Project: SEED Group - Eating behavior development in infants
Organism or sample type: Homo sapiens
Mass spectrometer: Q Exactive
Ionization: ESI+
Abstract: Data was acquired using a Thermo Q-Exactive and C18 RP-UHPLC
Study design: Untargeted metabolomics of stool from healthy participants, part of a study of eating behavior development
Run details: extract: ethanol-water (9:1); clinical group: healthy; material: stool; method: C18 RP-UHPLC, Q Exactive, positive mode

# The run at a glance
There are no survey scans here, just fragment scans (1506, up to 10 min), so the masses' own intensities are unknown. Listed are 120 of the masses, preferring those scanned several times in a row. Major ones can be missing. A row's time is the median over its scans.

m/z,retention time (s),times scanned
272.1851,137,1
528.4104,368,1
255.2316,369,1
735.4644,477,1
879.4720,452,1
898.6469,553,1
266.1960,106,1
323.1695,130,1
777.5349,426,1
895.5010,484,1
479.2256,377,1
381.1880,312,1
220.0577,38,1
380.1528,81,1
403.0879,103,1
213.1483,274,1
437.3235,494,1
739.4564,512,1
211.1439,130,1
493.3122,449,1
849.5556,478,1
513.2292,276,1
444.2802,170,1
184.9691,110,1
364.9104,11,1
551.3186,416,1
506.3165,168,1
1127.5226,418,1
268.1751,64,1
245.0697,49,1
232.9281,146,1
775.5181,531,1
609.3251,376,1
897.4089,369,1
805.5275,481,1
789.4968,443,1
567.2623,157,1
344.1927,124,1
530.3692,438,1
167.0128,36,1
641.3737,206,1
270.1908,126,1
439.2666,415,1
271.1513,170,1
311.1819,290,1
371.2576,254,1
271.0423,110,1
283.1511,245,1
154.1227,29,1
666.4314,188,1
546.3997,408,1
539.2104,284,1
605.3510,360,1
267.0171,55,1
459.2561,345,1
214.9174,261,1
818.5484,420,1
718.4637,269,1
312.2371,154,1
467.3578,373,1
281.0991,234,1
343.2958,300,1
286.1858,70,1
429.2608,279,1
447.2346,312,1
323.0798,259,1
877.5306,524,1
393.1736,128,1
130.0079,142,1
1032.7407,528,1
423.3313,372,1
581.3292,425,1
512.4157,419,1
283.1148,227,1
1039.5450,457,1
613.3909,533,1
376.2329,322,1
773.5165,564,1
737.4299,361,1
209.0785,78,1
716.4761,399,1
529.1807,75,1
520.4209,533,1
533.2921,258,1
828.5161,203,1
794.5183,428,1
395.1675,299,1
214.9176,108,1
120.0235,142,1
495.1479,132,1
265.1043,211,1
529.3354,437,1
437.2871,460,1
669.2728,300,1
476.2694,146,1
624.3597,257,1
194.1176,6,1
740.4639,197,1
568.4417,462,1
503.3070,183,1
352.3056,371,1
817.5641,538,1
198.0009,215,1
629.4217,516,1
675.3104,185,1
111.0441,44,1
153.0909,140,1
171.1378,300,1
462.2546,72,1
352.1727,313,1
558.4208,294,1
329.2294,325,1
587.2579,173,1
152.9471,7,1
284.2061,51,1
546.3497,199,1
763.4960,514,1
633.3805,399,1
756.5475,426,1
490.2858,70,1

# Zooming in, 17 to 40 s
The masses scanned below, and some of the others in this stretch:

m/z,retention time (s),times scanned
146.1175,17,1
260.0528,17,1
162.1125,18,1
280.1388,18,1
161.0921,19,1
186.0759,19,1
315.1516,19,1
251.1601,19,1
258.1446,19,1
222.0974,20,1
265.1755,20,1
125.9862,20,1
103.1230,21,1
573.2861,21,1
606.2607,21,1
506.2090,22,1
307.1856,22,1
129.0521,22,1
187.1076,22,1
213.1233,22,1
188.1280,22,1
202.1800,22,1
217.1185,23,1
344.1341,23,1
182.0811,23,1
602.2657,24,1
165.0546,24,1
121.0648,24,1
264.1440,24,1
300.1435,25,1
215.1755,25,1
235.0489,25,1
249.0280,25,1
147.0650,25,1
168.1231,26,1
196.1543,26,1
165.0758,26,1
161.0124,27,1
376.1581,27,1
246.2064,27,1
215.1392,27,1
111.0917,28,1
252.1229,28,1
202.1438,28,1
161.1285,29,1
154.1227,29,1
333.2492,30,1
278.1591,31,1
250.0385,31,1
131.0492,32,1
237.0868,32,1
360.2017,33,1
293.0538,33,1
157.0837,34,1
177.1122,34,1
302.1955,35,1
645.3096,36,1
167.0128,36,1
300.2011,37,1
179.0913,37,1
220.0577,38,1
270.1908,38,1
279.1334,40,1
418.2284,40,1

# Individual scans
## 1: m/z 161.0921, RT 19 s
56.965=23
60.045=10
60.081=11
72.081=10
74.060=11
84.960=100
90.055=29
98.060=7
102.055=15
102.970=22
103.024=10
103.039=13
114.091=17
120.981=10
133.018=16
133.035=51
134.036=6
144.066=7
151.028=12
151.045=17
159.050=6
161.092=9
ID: C6H13N2O3+; most likely C6H12N2O3 as [M+H]+. No structure assigned. Some main peaks are unassigned, so the spectrum may be mixed.

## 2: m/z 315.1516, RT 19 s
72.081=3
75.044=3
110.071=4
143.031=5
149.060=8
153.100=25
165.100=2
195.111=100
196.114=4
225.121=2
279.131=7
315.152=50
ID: Tentative composition C12H24N2NaO6+.
Annotated peaks:
143.031: C4H8NaO4+ (loss of C8H16N2O2)
149.060: C9H9O2+
153.100: C6H14N2NaO+ (loss of C6H10O5)
195.111: C8H16N2NaO2+ (loss of C4H8O4)
315.152: C12H24N2NaO6+ (precursor)

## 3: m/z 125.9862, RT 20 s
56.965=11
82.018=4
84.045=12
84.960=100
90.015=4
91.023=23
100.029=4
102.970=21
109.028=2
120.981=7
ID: Likely calcium adduct ion: CaC3H4NO2+.

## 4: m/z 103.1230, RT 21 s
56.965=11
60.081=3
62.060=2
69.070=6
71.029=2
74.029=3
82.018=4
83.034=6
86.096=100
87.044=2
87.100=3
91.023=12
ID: [M+H]+ of C5H14N2, probably Cadaverine, NCCCCCN. Likely class: Organonitrogen compounds. This scan alone may not settle the call.
Possible structures for C5H14N2 [M+H]+ (probability):
Cadaverine, NCCCCCN: 85%
something else: 15%
Annotated peaks:
86.096: C5H12N+ (loss of NH3)

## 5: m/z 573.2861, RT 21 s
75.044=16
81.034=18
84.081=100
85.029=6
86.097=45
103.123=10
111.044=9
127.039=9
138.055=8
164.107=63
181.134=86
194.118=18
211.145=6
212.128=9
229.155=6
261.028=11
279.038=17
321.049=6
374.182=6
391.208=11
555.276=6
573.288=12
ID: Tentative composition C23H45N2O14+.
Annotated peaks:
75.044: C3H7O2+
81.034: C5H5O+
84.081: C5H10N+
85.029: C4H5O2+
86.097: C5H12N+
103.123: C5H15N2+
111.044: C6H7O2+
127.039: C6H7O3+
138.055: C7H8NO2+
164.107: C10H14NO+
181.134: C10H17N2O+
194.118: C11H16NO2+
211.145: C11H19N2O2+
212.128: C11H18NO3+
229.155: C11H21N2O3+
261.028: C12H7NO6+•
279.038: C12H9NO7+•
391.208: C17H31N2O8+ (loss of C6H14O6)
555.276: C23H43N2O13+ (loss of H2O)
573.288: C23H45N2O14+ (precursor)

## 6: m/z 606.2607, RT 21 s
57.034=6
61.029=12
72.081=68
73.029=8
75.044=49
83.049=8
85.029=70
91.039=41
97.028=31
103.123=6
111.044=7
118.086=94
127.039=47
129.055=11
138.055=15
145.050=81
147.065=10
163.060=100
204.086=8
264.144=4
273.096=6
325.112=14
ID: Tentative composition C23H44NO17+.
Annotated peaks:
57.034: C3H5O+
61.029: C2H5O2+
72.081: C4H10N+
73.029: C3H5O2+
75.044: C3H7O2+
83.049: C5H7O+
85.029: C4H5O2+
91.039: C3H7O3+
97.028: C5H5O2+
111.044: C6H7O2+
118.086: C5H12NO2+
127.039: C6H7O3+
129.055: C6H9O3+
138.055: C7H8NO2+
145.050: C6H9O4+
147.065: C6H11O4+
163.060: C6H11O5+
204.086: C8H14NO5+
273.096: C12H17O7+
325.112: C12H21O10+

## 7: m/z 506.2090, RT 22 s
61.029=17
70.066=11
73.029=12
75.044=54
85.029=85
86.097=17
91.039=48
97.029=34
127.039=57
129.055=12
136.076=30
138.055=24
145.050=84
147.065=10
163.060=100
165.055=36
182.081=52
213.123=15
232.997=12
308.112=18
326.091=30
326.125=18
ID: Tentative composition C18H36NO15+.
Annotated peaks:
61.029: C2H5O2+
73.029: C3H5O2+
75.044: C3H7O2+
85.029: C4H5O2+
91.039: C3H7O3+
97.029: C5H5O2+
127.039: C6H7O3+
129.055: C6H9O3+
145.050: C6H9O4+
147.065: C6H11O4+
163.060: C6H11O5+
165.055: C9H9O3+
182.081: C9H12NO3+
326.125: C15H20NO7+

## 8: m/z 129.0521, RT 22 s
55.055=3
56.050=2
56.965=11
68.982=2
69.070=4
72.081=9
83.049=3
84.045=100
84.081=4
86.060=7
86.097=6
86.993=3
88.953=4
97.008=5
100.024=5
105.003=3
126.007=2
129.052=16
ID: Tentative composition C4H10NaO3+. This spectrum alone may not be enough to confirm it. Some main peaks are unassigned, so the spectrum may be mixed.

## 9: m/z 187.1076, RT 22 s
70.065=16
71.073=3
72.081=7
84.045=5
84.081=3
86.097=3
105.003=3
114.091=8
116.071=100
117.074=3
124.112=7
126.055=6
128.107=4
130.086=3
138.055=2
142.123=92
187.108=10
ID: Tentatively Alanyl-proline, CC(N)C(=O)N1CCCC1C(=O)O or a related isomer (C8H14N2O3, [M+H]+). Likely class: Carboxylic acids and derivatives.
Annotated peaks:
70.065: C4H8N+ (loss of C4H7NO3)
72.081: C4H10N+ (loss of C4H5NO3)
84.045: C4H6NO+ (loss of C4H9NO2)
114.091: C6H12NO+ (loss of C2H3NO2)
116.071: C5H10NO2+ (loss of C3H5NO)
126.055: C6H8NO2+ (loss of C2H7NO)
128.107: C7H14NO+ (loss of CHNO2)
187.108: C8H15N2O3+ (precursor)

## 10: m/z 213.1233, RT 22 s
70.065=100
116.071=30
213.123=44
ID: Likely Pro-Pro, O=C(O)C1CCCN1C(=O)C1CCCN1 or a close isomer (C10H16N2O3, [M+H]+). Likely class: Carboxylic acids and derivatives.
Annotated peaks:
70.065: C4H8N+ (loss of C6H9NO3)
116.071: C5H10NO2+ (loss of C5H7NO)
213.123: C10H17N2O3+ (precursor)

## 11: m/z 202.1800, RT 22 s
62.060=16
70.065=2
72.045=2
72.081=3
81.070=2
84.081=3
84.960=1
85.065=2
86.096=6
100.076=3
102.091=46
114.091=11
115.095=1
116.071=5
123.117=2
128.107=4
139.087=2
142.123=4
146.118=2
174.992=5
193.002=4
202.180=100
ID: [M+H]+ of C11H23NO2; best candidate, uncertain: 4-Hydroxy-1-(2-hydroxyethyl)-2,2,6,6-tetramethylpiperidine, CC1(C)CC(O)CC(C)(C)N1CCO.
Possible structures for C11H23NO2 [M+H]+ (probability):
4-Hydroxy-1-(2-hydroxyethyl)-2,2,6,6-tetramethylpiperidine, CC1(C)CC(O)CC(C)(C)N1CCO: 50%
1-(2-hydroxyethyl)-2,2,5,5-tetramethylpiperidin-4-ol, CC1(C)CN(CCO)C(C)(C)CC1O: 6%
something else: 44%
Annotated peaks:
62.060: C2H8NO+ (loss of C9H16O)
70.065: C4H8N+ (loss of C7H16O2)
72.045: C3H6NO+ (loss of C8H18O)
72.081: C4H10N+ (loss of C7H14O2)
84.081: C5H10N+ (loss of C6H14O2)
85.065: C5H9O+ (loss of C6H15NO)
86.096: C5H12N+ (loss of C6H12O2)
100.076: C5H10NO+ (loss of C6H14O)
102.091: C5H12NO+ (loss of C6H12O)
114.091: C6H12NO+ (loss of C5H12O)
116.071: C5H10NO2+ (loss of C6H14)
123.117: C9H15+
128.107: C7H14NO+ (loss of C4H10O)
142.123: C8H16NO+ (loss of C3H8O)
202.180: C11H24NO2+ (precursor)

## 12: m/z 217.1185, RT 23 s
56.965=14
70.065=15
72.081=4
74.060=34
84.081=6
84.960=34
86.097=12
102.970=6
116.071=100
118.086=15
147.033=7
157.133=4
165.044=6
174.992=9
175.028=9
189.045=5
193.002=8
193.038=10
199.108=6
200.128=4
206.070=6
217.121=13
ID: C9H17N2O4+; most likely C9H16N2O4 as [M+H]+. No structure assigned. Likely class: Carboxylic acids and derivatives. This scan alone may not settle the call.
Possible structures for C9H16N2O4 [M+H]+ (probability):
H-thr-pro-oh, CC(O)C(N)C(=O)N1CCCC1C(=O)O: 42%
something else: 58%
Annotated peaks:
70.065: C4H8N+ (loss of C5H9NO4)
72.081: C4H10N+ (loss of C5H7NO4)
74.060: C3H8NO+ (loss of C6H9NO3)
84.081: C5H10N+ (loss of C4H7NO4)
86.097: C5H12N+ (loss of C4H5NO4)
116.071: C5H10NO2+ (loss of C4H7NO2)
118.086: C5H12NO2+ (loss of C4H5NO2)
199.108: C9H15N2O3+ (loss of H2O)

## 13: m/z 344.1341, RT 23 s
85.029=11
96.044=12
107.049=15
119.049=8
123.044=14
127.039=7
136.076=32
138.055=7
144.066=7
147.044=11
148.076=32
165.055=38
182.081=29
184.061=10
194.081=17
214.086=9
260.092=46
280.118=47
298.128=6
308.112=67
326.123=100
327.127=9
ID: C15H22NO8+; most likely C15H21NO8 as [M+H]+. No structure assigned. Likely class: Carboxylic acids and derivatives.
Possible structures for C15H21NO8 [M+H]+ (probability):
N-(1-deoxy-fructopyranos-1-yl)-tyrosine betaine, O=C(O)C(Cc1ccc(O)cc1)NCC1(O)OCC(O)C(O)C1O: 18%
N-Fructosyl tyrosine, O=C(O)C(Cc1ccc(O)cc1)NCC1(O)OC(CO)C(O)C1O: 17%
O=C(O)C(Cc1ccc(O)cc1)NCC(=O)C(O)C(O)C(O)CO: 3%
something else: 62%
Annotated peaks:
85.029: C4H5O2+
96.044: C5H6NO+
107.049: C7H7O+
119.049: C8H7O+
123.044: C7H7O2+
127.039: C6H7O3+
136.076: C8H10NO+
138.055: C7H8NO2+
144.066: C6H10NO3+
147.044: C9H7O2+ (loss of C6H15NO6)
148.076: C9H10NO+ (loss of C6H12O7)
165.055: C9H9O3+ (loss of C6H13NO5)
182.081: C9H12NO3+ (loss of C6H10O5)
184.061: C8H10NO4+ (loss of C7H12O4)
194.081: C10H12NO3+ (loss of C5H10O5)
214.086: C13H12NO2+
260.092: C14H14NO4+
280.118: C14H18NO5+ (loss of CH2O2 + H2O)
298.128: C14H20NO6+ (loss of CH2O2)
308.112: C15H18NO6+ (loss of 2 H2O)
326.123: C15H20NO7+ (loss of H2O)

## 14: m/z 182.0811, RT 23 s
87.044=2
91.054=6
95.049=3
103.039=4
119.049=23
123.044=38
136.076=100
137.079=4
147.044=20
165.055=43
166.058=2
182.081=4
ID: [M+H]+ of Tyrosine (C9H11NO3); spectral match. c1cc(O)ccc1CC(N)C(=O)O.
Annotated peaks:
91.054: C7H7+ (loss of C2H5NO3)
95.049: C6H7O+ (loss of C3H5NO2)
119.049: C8H7O+ (loss of CH5NO2)
123.044: C7H7O2+ (loss of C2H5NO)
136.076: C8H10NO+ (loss of CH2O2)
147.044: C9H7O2+ (loss of H2O + NH3)
165.055: C9H9O3+ (loss of NH3)
182.081: C9H12NO3+ (precursor)

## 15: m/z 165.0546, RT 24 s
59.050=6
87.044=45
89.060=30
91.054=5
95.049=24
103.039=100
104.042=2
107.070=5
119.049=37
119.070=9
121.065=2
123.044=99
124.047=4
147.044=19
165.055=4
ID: Appears at about the same time as scan 14, and the two masses fit one molecule, C9H11NO3, as [M+H]+ there and [M+H-NH3]+ here. So this ion is probably C9H9O3+.
Annotated peaks:
91.054: C7H7+ (loss of C2H2O3)
95.049: C6H7O+ (loss of C3H2O2)
119.049: C8H7O+ (loss of CH2O2)
123.044: C7H7O2+ (loss of C2H2O)
147.044: C9H7O2+ (loss of H2O)
165.055: C9H9O3+ (precursor)

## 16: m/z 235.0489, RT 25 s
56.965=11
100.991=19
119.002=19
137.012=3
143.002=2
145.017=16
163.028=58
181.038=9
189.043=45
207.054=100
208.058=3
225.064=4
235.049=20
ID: Reads as metal adduct ion.

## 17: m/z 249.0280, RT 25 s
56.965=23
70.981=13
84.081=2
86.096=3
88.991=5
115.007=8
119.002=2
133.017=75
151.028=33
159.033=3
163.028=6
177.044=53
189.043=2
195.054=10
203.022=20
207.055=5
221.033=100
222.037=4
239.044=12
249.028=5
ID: Likely calcium adduct ion: CaC7H13O7+.

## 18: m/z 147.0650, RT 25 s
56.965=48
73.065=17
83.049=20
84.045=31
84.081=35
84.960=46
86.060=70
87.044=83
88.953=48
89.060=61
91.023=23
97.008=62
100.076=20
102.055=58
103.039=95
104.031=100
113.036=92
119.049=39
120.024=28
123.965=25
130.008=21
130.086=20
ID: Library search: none. Formula: undetermined. Precursor loses C2H4O2 to 87.044, CH2O2 + H2O to 83.049, C2H2O3 to 73.065. Fragments with one fitting formula: 103.039 C4H7O3+, 102.055 C4H8NO2+, 89.060 C4H9O2+, 87.044 C4H7O2+, 86.060 C4H8NO+, 84.081 C5H10N+, 84.045 C4H6NO+, 83.049 C5H7O+, 73.065 C4H9O+. Commonly read as 89.060 (polyethylene glycol unit), 84.081 (lysine or pipecolate immonium), 84.045 (glutamate or glutamine fragment), though other structures fit.

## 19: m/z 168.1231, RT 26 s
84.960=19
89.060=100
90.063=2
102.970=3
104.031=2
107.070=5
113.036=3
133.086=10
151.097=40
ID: [M+NH4]+ of C6H14O4, probably Triethylene glycol, OCCOCCOCCO. Likely class: Organooxygen compounds.
Possible structures for C6H14O4 [M+NH4]+ (probability):
Triethylene glycol, OCCOCCOCCO: 81%
something else: 19%
Annotated peaks:
89.060: C4H9O2+
107.070: C4H11O3+ (loss of C2H7NO)
151.097: C6H15O4+ (loss of NH3)

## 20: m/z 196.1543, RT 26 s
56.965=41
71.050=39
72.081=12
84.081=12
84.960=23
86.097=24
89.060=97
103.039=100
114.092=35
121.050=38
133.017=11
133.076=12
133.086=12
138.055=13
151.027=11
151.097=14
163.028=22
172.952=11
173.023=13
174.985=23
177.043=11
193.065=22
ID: Tentative composition C8H22NO4+.
Annotated peaks:
71.050: C4H7O+
72.081: C4H10N+
84.081: C5H10N+
86.097: C5H12N+
89.060: C4H9O2+
103.039: C4H7O3+
114.092: C6H12NO+
151.097: C6H15O4+ (loss of C2H7N)

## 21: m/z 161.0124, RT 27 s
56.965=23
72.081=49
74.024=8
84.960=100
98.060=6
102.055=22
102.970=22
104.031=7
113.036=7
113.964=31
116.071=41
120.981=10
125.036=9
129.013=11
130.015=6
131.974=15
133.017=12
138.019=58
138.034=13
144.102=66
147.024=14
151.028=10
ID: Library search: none. Formula: undetermined. Precursor loses CO to 133.017. Fragments with one fitting formula: 74.024 C2H4NO2+.

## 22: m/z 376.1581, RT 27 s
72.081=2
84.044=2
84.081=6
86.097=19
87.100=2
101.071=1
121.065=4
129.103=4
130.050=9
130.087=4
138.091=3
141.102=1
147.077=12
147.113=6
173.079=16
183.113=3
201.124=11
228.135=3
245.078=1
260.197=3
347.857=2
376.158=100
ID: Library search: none. Formula: undetermined. Precursor loses C8H13NO5 to 173.079. Fragments with one fitting formula: 147.113 C6H15N2O2+, 147.077 C5H11N2O3+, 138.091 C8H12NO+, 130.087 C6H12NO2+, 130.050 C5H8NO3+, 129.103 C6H13N2O+, 121.065 C8H9O+, 101.071 C4H9N2O+, 86.097 C5H12N+, 84.081 C5H10N+, 84.044 C4H6NO+, 72.081 C4H10N+. Commonly read as 86.097 (leucine or isoleucine immonium), 84.081 (lysine or pipecolate immonium), though other structures fit.

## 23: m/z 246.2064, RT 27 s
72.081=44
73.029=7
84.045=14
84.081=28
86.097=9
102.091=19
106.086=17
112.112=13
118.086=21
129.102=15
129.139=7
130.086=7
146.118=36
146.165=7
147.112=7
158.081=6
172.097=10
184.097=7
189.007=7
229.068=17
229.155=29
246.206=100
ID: Tentative composition C13H28NO3+.
Annotated peaks:
72.081: C4H10N+ (loss of C9H18O3)
73.029: C3H5O2+ (loss of C10H23NO)
84.045: C4H6NO+
84.081: C5H10N+ (loss of C8H18O3)
86.097: C5H12N+ (loss of C8H16O3)
102.091: C5H12NO+ (loss of C8H16O2)
106.086: C4H12NO2+ (loss of C9H16O)
112.112: C7H14N+ (loss of C6H14O3)
118.086: C5H12NO2+ (loss of C8H16O)
130.086: C6H12NO2+ (loss of C7H16O)
146.118: C7H16NO2+ (loss of C6H12O)
246.206: C13H28NO3+ (precursor)

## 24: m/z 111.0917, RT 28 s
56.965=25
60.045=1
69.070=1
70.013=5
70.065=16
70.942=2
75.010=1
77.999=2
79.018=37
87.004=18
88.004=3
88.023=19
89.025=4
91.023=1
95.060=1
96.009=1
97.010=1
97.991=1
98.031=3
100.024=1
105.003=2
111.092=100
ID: Tentative composition C6H11N2+.

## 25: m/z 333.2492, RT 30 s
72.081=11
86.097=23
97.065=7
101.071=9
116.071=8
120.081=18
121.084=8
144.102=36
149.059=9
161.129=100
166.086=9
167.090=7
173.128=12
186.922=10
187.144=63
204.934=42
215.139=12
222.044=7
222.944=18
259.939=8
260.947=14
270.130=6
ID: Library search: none. Formula: undetermined. Fragments with one fitting formula: 173.128 C8H17N2O2+, 161.129 C7H17N2O2+, 144.102 C7H14NO2+, 120.081 C8H10N+, 116.071 C5H10NO2+, 101.071 C4H9N2O+, 97.065 C6H9O+, 86.097 C5H12N+, 72.081 C4H10N+. Commonly read as 120.081 (phenylalanine immonium), 86.097 (leucine or isoleucine immonium), though other structures fit.

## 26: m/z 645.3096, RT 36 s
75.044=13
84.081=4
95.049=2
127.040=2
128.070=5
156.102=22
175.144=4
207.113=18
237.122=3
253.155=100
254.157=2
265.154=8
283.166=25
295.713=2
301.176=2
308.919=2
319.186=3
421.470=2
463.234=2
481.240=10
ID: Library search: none. Formula: undetermined. Fragments with one fitting formula: 156.102 C8H14NO2+, 75.044 C3H7O2+.

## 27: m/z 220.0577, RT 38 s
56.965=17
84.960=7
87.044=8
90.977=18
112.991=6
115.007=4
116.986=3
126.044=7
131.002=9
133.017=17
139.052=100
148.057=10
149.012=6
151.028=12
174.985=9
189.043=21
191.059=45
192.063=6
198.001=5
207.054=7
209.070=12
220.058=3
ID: Tentative composition C9H11NNaO4+. Another ion of the same compound would help confirm this.

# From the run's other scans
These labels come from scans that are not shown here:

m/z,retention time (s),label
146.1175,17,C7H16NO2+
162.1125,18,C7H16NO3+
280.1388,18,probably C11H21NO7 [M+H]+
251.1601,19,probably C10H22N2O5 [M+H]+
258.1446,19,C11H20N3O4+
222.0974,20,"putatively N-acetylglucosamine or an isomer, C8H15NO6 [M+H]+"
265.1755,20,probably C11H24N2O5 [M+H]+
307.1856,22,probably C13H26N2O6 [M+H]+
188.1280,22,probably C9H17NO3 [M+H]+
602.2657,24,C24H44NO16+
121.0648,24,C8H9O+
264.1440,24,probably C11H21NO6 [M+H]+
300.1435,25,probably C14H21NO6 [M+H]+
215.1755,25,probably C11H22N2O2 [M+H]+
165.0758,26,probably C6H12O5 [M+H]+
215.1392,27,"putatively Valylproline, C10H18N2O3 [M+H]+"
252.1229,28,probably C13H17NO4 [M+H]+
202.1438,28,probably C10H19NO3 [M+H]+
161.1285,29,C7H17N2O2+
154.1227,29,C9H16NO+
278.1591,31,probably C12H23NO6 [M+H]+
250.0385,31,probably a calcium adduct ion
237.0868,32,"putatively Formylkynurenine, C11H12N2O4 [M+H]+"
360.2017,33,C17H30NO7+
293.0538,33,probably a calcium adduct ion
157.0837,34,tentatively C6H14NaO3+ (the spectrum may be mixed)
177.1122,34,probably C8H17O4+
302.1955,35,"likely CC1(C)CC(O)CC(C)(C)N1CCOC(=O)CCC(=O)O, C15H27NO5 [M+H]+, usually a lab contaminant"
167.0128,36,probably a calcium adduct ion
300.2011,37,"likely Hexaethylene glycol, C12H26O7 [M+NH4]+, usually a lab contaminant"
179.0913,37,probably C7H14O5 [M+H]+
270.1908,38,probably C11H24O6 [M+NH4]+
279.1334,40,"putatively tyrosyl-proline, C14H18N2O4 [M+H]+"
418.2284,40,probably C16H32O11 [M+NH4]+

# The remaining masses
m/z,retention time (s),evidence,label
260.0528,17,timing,probably [M+K]+ of the molecule that gives 222.0974 (putatively N-acetylglucosamine or an isomer)
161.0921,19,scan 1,probably C6H12N2O3 [M+H]+ (the spectrum may be mixed)
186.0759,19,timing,probably [M+H-2H2O]+ of the molecule that gives 222.0974 (putatively N-acetylglucosamine or an isomer)
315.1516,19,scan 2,tentatively C12H24N2NaO6+
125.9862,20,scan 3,probably a calcium adduct ion
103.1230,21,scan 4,"likely Cadaverine, C5H14N2 [M+H]+"
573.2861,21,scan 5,tentatively C23H45N2O14+
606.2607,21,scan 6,tentatively C23H44NO17+
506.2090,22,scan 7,tentatively C18H36NO15+
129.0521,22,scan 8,tentatively C4H10NaO3+ (the spectrum may be mixed)
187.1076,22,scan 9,"tentatively Alanyl-proline or an isomer, C8H14N2O3 [M+H]+"
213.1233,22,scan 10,"likely Pro-Pro or an isomer, C10H16N2O3 [M+H]+"
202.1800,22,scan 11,"tentatively 4-Hydroxy-1-(2-hydroxyethyl)-2,2,6,6-tetramethylpiperidine, C11H23NO2 [M+H]+, usually a lab contaminant"
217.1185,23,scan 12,probably C9H16N2O4 [M+H]+
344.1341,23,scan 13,probably C15H21NO8 [M+H]+
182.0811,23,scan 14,"putatively Tyrosine, C9H11NO3 [M+H]+"
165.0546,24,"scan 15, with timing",probably [M+H-NH3]+ of the molecule that gives 182.0811 (putatively Tyrosine)
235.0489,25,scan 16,probably a metal adduct ion
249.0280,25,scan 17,probably a calcium adduct ion
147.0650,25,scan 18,unlabelled
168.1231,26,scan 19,"likely Triethylene glycol, C6H14O4 [M+NH4]+, usually a lab contaminant"
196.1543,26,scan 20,tentatively C8H22NO4+
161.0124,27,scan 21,unlabelled
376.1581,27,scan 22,unlabelled
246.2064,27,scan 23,tentatively C13H28NO3+
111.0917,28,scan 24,tentatively C6H11N2+
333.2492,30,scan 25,unlabelled
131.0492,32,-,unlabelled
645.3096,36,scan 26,unlabelled
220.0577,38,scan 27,tentatively C9H11NNaO4+

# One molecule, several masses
- At 20 s, 3 masses probably come from one molecule, putatively N-acetylglucosamine or an isomer (C8H15NO6): 222.0974 [M+H]+, 260.0528 [M+K]+ and 186.0759 [M+H-2H2O]+.
- At 23 s, 2 masses probably come from one molecule, putatively Tyrosine (C9H11NO3): 182.0811 [M+H]+ and 165.0546 [M+H-NH3]+.